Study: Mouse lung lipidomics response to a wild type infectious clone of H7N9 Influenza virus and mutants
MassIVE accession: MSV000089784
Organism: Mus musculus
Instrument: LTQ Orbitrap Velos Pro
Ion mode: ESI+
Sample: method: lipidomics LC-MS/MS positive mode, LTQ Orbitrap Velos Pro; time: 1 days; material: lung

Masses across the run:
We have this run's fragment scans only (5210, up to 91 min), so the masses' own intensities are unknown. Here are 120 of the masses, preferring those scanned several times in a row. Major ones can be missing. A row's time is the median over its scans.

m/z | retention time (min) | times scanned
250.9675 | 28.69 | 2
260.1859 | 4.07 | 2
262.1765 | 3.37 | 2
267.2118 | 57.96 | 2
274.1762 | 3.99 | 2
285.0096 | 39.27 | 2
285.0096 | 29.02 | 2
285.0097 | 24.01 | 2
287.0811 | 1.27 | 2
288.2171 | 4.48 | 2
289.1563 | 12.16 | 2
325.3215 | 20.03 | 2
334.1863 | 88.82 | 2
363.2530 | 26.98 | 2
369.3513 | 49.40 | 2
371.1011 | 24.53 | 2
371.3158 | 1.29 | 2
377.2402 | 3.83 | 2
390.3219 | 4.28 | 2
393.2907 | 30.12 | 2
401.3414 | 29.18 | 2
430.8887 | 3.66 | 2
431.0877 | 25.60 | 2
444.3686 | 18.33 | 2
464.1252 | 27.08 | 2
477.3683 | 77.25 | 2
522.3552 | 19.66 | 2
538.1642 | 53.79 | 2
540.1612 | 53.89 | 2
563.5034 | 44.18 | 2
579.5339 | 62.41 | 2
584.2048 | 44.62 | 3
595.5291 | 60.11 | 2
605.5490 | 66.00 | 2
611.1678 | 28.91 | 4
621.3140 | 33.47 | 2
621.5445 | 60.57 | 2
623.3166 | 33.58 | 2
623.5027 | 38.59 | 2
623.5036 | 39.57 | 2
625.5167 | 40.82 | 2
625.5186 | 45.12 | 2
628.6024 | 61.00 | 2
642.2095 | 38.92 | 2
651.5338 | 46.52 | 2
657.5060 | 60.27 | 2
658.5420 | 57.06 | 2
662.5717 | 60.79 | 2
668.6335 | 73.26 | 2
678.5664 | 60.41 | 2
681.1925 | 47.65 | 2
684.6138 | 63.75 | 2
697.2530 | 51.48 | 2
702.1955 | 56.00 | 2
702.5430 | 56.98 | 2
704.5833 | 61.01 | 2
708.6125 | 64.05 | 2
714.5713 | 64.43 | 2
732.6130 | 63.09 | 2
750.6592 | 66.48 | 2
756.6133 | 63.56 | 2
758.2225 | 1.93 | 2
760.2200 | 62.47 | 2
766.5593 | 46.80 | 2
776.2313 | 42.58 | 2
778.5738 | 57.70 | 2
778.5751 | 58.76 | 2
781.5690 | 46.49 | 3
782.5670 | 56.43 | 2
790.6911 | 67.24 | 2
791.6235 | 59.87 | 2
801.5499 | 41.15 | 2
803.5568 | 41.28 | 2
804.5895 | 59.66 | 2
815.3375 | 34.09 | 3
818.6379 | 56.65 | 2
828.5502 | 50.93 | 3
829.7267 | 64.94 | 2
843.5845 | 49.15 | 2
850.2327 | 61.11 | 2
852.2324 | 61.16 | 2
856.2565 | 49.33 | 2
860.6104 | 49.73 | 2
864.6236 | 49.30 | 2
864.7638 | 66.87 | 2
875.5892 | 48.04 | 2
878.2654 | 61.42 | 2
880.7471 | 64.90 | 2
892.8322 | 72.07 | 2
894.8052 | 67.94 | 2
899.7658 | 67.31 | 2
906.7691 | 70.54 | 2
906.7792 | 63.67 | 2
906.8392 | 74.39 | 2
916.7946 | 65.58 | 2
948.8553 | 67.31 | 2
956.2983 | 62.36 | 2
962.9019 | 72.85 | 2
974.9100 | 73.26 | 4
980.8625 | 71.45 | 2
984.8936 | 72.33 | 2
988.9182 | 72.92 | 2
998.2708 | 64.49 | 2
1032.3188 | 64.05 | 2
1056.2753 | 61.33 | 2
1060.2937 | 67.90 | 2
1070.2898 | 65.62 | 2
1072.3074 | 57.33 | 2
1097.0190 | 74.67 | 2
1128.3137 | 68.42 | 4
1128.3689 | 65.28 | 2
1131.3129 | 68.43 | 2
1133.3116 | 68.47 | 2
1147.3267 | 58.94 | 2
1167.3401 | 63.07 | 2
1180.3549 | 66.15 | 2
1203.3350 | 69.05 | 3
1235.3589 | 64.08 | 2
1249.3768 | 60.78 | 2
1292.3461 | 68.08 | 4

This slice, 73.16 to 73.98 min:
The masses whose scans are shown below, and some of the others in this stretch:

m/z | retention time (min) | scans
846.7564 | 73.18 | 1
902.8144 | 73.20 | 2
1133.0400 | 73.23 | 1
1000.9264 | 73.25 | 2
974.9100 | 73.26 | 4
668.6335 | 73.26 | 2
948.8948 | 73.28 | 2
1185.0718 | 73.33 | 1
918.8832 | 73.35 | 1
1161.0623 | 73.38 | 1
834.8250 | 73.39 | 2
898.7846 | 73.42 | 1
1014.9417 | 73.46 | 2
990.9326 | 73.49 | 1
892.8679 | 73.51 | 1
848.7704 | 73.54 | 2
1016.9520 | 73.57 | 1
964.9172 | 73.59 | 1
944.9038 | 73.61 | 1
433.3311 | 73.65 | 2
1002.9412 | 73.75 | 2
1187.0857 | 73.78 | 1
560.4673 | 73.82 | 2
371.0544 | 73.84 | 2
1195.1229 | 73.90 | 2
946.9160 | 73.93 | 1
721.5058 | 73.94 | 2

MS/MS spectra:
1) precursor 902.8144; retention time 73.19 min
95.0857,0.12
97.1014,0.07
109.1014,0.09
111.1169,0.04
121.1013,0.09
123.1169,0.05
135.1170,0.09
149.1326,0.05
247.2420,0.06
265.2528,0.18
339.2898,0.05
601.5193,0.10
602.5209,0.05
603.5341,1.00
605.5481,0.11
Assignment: Lipid: TG 54:3 (C57H104O6, [M+NH4]+).
Annotated peaks:
605.5481 C39H73O4+
603.5341 C39H71O4+
601.5193 C39H69O4+
339.2898 C21H39O3+
265.2528 C18H33O+
247.2420 C18H31+
149.1326 C11H17+
135.1170 C10H15+
123.1169 C9H15+
121.1013 C9H13+
111.1169 C8H15+
109.1014 C8H13+
97.1014 C7H13+
95.0857 C7H11+

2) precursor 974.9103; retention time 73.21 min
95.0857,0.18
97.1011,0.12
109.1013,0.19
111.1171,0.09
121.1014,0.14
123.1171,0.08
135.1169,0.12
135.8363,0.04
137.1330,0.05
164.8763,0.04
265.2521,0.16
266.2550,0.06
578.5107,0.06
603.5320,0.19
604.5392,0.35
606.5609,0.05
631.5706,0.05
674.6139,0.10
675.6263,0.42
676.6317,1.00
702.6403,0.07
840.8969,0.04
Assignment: triacylglycerol; TG 59:2; C62H116O6; [M+NH4]+.
Annotated peaks:
702.6403 C45H84NO4+
675.6263 C44H83O4+
265.2521 C18H33O+
137.1330 C10H17+
135.1169 C10H15+
123.1171 C9H15+
121.1014 C9H13+
111.1171 C8H15+
109.1013 C8H13+
97.1011 C7H13+
95.0857 C7H11+

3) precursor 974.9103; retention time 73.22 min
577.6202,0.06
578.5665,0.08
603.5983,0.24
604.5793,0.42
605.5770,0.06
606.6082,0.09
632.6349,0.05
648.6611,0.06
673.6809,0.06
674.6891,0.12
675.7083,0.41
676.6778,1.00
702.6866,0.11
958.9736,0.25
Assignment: Tentative composition C62H120NO6+.

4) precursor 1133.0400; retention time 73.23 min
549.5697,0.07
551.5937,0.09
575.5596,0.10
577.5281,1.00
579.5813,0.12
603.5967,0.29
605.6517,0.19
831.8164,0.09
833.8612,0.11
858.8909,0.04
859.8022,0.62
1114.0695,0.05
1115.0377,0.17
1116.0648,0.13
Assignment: Tentative composition C71H138NO8+.

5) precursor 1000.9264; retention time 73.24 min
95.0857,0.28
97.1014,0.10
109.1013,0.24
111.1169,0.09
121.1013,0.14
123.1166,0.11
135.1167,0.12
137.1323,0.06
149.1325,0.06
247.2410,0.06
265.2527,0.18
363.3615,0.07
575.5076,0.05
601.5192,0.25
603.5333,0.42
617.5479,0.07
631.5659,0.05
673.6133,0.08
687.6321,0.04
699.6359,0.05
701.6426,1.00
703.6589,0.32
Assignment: triacylglycerol; TG 61:3; C64H118O6; [M+NH4]+.
Annotated peaks:
703.6589 C46H87O4+
701.6426 C46H85O4+
687.6321 C45H83O4+
673.6133 C44H81O4+
631.5659 C41H75O4+
617.5479 C40H73O4+
603.5333 C39H71O4+
601.5192 C39H69O4+
363.3615 C25H47O+
265.2527 C18H33O+
247.2410 C18H31+
149.1325 C11H17+
137.1323 C10H17+
135.1167 C10H15+
123.1166 C9H15+
121.1013 C9H13+
111.1169 C8H15+
109.1013 C8H13+
97.1014 C7H13+
95.0857 C7H11+

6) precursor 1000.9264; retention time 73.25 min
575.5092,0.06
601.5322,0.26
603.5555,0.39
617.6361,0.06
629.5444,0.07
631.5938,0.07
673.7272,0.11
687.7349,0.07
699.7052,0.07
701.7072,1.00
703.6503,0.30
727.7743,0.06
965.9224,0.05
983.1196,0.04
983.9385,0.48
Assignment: Composition C64H122NO6+; not identified further. Estimated probability 0.90. Likely class: Glycerolipids.
Annotated peaks:
703.6503 C45H85NO4+•
699.7052 C48H91O2+
687.7349 C48H95O+
603.5555 C36H75O6+

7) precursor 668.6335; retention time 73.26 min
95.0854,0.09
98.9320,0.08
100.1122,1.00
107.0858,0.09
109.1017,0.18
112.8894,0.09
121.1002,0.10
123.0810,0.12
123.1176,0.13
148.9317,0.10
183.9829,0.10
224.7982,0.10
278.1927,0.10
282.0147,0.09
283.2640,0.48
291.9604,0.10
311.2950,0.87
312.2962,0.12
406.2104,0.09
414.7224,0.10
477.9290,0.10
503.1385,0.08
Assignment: Tentative composition C45H82NO2+. Estimated probability 0.59.
Annotated peaks:
311.2950 C20H39O2+
283.2640 C18H35O2+
123.1176 C9H15+
123.0810 C8H11O+
109.1017 C8H13+
107.0858 C8H11+
95.0854 C7H11+

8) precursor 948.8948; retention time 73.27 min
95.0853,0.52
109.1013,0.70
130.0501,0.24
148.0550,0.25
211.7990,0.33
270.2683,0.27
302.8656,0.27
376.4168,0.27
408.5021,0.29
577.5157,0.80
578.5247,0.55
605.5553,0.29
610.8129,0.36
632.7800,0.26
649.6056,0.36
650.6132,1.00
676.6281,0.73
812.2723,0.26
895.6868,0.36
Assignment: Composition C60H118NO6+; not identified further.

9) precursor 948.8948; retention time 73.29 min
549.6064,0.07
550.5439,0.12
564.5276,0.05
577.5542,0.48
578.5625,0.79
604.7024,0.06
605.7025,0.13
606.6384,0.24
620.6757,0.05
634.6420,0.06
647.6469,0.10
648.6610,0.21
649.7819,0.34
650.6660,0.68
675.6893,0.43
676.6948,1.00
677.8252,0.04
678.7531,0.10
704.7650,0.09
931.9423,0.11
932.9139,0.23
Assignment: Composition C60H118NO6+; not identified further. Estimated probability 0.96.
Annotated peaks:
704.7650 C48H98NO+
678.7531 C46H96NO+
676.6948 C45H90NO2+
577.5542 C38H73O3+

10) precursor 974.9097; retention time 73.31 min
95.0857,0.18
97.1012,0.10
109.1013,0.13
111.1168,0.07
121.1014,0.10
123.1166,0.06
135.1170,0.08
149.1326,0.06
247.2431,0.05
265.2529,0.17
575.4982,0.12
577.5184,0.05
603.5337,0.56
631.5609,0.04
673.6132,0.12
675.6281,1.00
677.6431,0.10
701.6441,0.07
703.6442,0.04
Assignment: Lipid: TG 59:2 (C62H116O6, [M+NH4]+).
Annotated peaks:
701.6441 C46H85O4+
677.6431 C44H85O4+
675.6281 C44H83O4+
673.6132 C44H81O4+
603.5337 C39H71O4+
577.5184 C37H69O4+
265.2529 C18H33O+
247.2431 C18H31+
149.1326 C11H17+
135.1170 C10H15+
123.1166 C9H15+
121.1014 C9H13+
111.1168 C8H15+
109.1013 C8H13+
97.1012 C7H13+
95.0857 C7H11+

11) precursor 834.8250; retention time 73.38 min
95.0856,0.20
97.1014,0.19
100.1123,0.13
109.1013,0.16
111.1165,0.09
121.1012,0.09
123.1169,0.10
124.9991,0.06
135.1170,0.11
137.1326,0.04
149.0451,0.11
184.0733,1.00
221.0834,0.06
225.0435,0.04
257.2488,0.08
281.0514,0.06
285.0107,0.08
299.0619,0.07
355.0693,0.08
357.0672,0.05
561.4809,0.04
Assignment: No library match. No confident formula. By mass alone: 135.1170 C10H15+, 123.1169 C9H15+, 121.1012 C9H13+, 111.1165 C8H15+, 109.1013 C8H13+, 100.1123 C6H14N+, 97.1014 C7H13+, 95.0856 C7H11+.

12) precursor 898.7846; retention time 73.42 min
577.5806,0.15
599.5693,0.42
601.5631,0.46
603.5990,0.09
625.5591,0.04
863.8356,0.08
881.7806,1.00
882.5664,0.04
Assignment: Composition C55H105NNaO6+; not identified further. This ion alone may not settle the call. Estimated probability 0.96.
Annotated peaks:
881.7806 C55H104NNaO5+•

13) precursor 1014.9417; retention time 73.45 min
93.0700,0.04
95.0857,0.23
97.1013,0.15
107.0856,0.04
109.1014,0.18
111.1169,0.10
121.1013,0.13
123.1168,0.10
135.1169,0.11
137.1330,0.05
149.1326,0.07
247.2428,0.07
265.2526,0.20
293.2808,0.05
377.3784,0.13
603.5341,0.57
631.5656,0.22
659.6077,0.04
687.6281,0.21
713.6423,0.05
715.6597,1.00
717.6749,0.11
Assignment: Level 3: TG 62:3 | C65H120O6 | [M+NH4]+.
Annotated peaks:
717.6749 C47H89O4+
715.6597 C47H87O4+
713.6423 C47H85O4+
687.6281 C45H83O4+
631.5656 C41H75O4+
603.5341 C39H71O4+
377.3784 C26H49O+
265.2526 C18H33O+
247.2428 C18H31+
149.1326 C11H17+
137.1330 C10H17+
135.1169 C10H15+
123.1168 C9H15+
121.1013 C9H13+
111.1169 C8H15+
109.1014 C8H13+
107.0856 C8H11+
97.1013 C7H13+
95.0857 C7H11+
93.0700 C7H9+

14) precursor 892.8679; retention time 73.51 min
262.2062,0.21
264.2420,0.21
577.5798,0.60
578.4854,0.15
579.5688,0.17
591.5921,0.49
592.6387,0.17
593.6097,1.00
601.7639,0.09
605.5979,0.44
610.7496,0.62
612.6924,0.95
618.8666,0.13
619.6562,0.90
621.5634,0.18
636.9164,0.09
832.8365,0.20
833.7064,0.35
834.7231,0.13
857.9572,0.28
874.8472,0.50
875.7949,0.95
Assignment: Tentative composition C57H114NO5+.

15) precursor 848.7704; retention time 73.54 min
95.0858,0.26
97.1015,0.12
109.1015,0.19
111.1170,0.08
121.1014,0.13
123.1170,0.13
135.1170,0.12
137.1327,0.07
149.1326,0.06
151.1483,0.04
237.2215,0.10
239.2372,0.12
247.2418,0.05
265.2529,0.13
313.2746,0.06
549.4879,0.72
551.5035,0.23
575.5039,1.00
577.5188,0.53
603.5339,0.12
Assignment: Level 3: TG 50:2 | C53H98O6 | [M+NH4]+. Only the total of carbons and double bonds is known.
Annotated peaks:
603.5339 C39H71O4+
577.5188 C37H69O4+
575.5039 C37H67O4+
551.5035 C35H67O4+
549.4879 C35H65O4+
313.2746 C19H37O3+
265.2529 C18H33O+
247.2418 C18H31+
239.2372 C16H31O+
237.2215 C16H29O+
151.1483 C11H19+
149.1326 C11H17+
137.1327 C10H17+
135.1170 C10H15+
123.1170 C9H15+
121.1014 C9H13+
111.1170 C8H15+
109.1015 C8H13+
97.1015 C7H13+
95.0858 C7H11+

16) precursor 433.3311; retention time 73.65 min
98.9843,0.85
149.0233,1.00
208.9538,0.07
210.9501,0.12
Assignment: Tentative composition C27H45O4+. Estimated probability 0.58.
Possible structures for C27H44O4 [M+H]+ (probability):
2-O-decyl 1-O-nonyl benzene-1,2-dicarboxylate, CCCCCCCCCCOC(=O)c1ccccc1C(=O)OCCCCCCCCC 0.16
not listed 0.84
Annotated peaks:
149.0233 C8H5O3+

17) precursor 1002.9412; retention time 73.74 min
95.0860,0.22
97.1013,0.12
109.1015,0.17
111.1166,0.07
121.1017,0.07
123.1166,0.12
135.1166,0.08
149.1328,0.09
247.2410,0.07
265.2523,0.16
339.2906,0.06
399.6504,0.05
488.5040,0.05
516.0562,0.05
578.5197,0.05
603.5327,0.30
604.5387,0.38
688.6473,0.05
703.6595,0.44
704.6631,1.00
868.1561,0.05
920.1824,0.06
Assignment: Level 3: TG 61:2 | C64H120O6 | [M+NH4]+.
Annotated peaks:
703.6595 C46H87O4+
688.6473 C41H86NO6+
603.5327 C39H71O4+
339.2906 C21H39O3+
265.2523 C18H33O+
247.2410 C18H31+
149.1328 C11H17+
135.1166 C10H15+
123.1166 C9H15+
121.1017 C9H13+
111.1166 C8H15+
109.1015 C8H13+
97.1013 C7H13+
95.0860 C7H11+

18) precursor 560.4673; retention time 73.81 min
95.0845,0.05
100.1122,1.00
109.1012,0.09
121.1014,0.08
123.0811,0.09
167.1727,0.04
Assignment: Composition C35H62NO4+; not identified further. Estimated probability 0.92.
Annotated peaks:
123.0811 C8H11O+
121.1014 C9H13+
109.1012 C8H13+
100.1122 C6H14N+

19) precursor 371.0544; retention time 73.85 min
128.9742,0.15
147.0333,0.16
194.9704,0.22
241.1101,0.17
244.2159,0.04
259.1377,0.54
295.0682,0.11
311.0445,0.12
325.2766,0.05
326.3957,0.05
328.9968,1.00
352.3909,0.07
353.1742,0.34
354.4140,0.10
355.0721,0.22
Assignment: Likely metal adduct ion. A better scan would help confirm this. Estimated probability 0.76.

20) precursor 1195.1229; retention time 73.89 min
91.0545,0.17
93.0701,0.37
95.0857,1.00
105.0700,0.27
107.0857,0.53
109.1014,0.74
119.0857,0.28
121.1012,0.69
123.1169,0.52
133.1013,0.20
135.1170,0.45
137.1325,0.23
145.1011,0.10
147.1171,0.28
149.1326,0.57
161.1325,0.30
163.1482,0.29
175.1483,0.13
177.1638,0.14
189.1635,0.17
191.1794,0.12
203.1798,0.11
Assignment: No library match. No confident formula. By mass alone: 163.1482 C12H19+, 161.1325 C12H17+, 149.1326 C11H17+, 147.1171 C11H15+, 145.1011 C11H13+, 137.1325 C10H17+, 135.1170 C10H15+, 133.1013 C10H13+, 123.1169 C9H15+, 121.1012 C9H13+, 119.0857 C9H11+, 109.1014 C8H13+, 107.0857 C8H11+, 105.0700 C8H9+, 95.0857 C7H11+, 93.0701 C7H9+, 91.0545 C7H7+. Possible markers: 91.0545 (benzyl or tropylium).

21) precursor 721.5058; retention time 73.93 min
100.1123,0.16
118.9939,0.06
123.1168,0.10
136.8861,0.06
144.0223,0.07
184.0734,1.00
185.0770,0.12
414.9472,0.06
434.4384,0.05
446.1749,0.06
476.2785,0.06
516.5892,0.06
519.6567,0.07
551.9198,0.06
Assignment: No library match. No confident formula. By mass alone: 123.1168 C9H15+, 100.1123 C6H14N+.

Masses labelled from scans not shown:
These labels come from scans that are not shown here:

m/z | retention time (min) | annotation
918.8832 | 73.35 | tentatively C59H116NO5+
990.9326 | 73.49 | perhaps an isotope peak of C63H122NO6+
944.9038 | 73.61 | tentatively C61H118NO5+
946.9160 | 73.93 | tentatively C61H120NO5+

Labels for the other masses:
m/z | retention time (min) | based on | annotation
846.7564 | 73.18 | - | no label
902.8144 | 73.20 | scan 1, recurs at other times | TG 54:3, C57H104O6 [M+NH4]+ (perhaps background, or a peak's tail)
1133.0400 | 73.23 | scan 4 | tentatively C71H138NO8+
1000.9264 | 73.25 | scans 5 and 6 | TG 61:3, C64H118O6 [M+NH4]+
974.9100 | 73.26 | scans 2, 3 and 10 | TG 59:2, C62H116O6 [M+NH4]+
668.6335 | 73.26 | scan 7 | tentatively C45H82NO2+
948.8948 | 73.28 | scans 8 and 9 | probably C60H118NO6+
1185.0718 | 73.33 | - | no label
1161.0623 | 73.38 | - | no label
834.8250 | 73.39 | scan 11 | no label
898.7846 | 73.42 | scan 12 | probably C55H105NNaO6+
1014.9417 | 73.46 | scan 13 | TG 62:3, C65H120O6 [M+NH4]+
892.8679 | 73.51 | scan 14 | tentatively C57H114NO5+
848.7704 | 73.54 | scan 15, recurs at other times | TG 50:2, C53H98O6 [M+NH4]+ (perhaps background, or a peak's tail)
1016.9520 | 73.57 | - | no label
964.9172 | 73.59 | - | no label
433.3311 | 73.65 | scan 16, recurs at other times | tentatively C27H45O4+ (perhaps background, or a peak's tail)
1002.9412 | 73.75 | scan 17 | TG 61:2, C64H120O6 [M+NH4]+
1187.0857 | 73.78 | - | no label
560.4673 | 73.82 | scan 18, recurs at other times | C35H62NO4+ (perhaps background, or a peak's tail)
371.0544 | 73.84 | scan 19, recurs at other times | probably a metal adduct ion (perhaps background, or a peak's tail)
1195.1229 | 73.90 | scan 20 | no label
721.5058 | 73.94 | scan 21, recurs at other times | no label (perhaps background, or a peak's tail)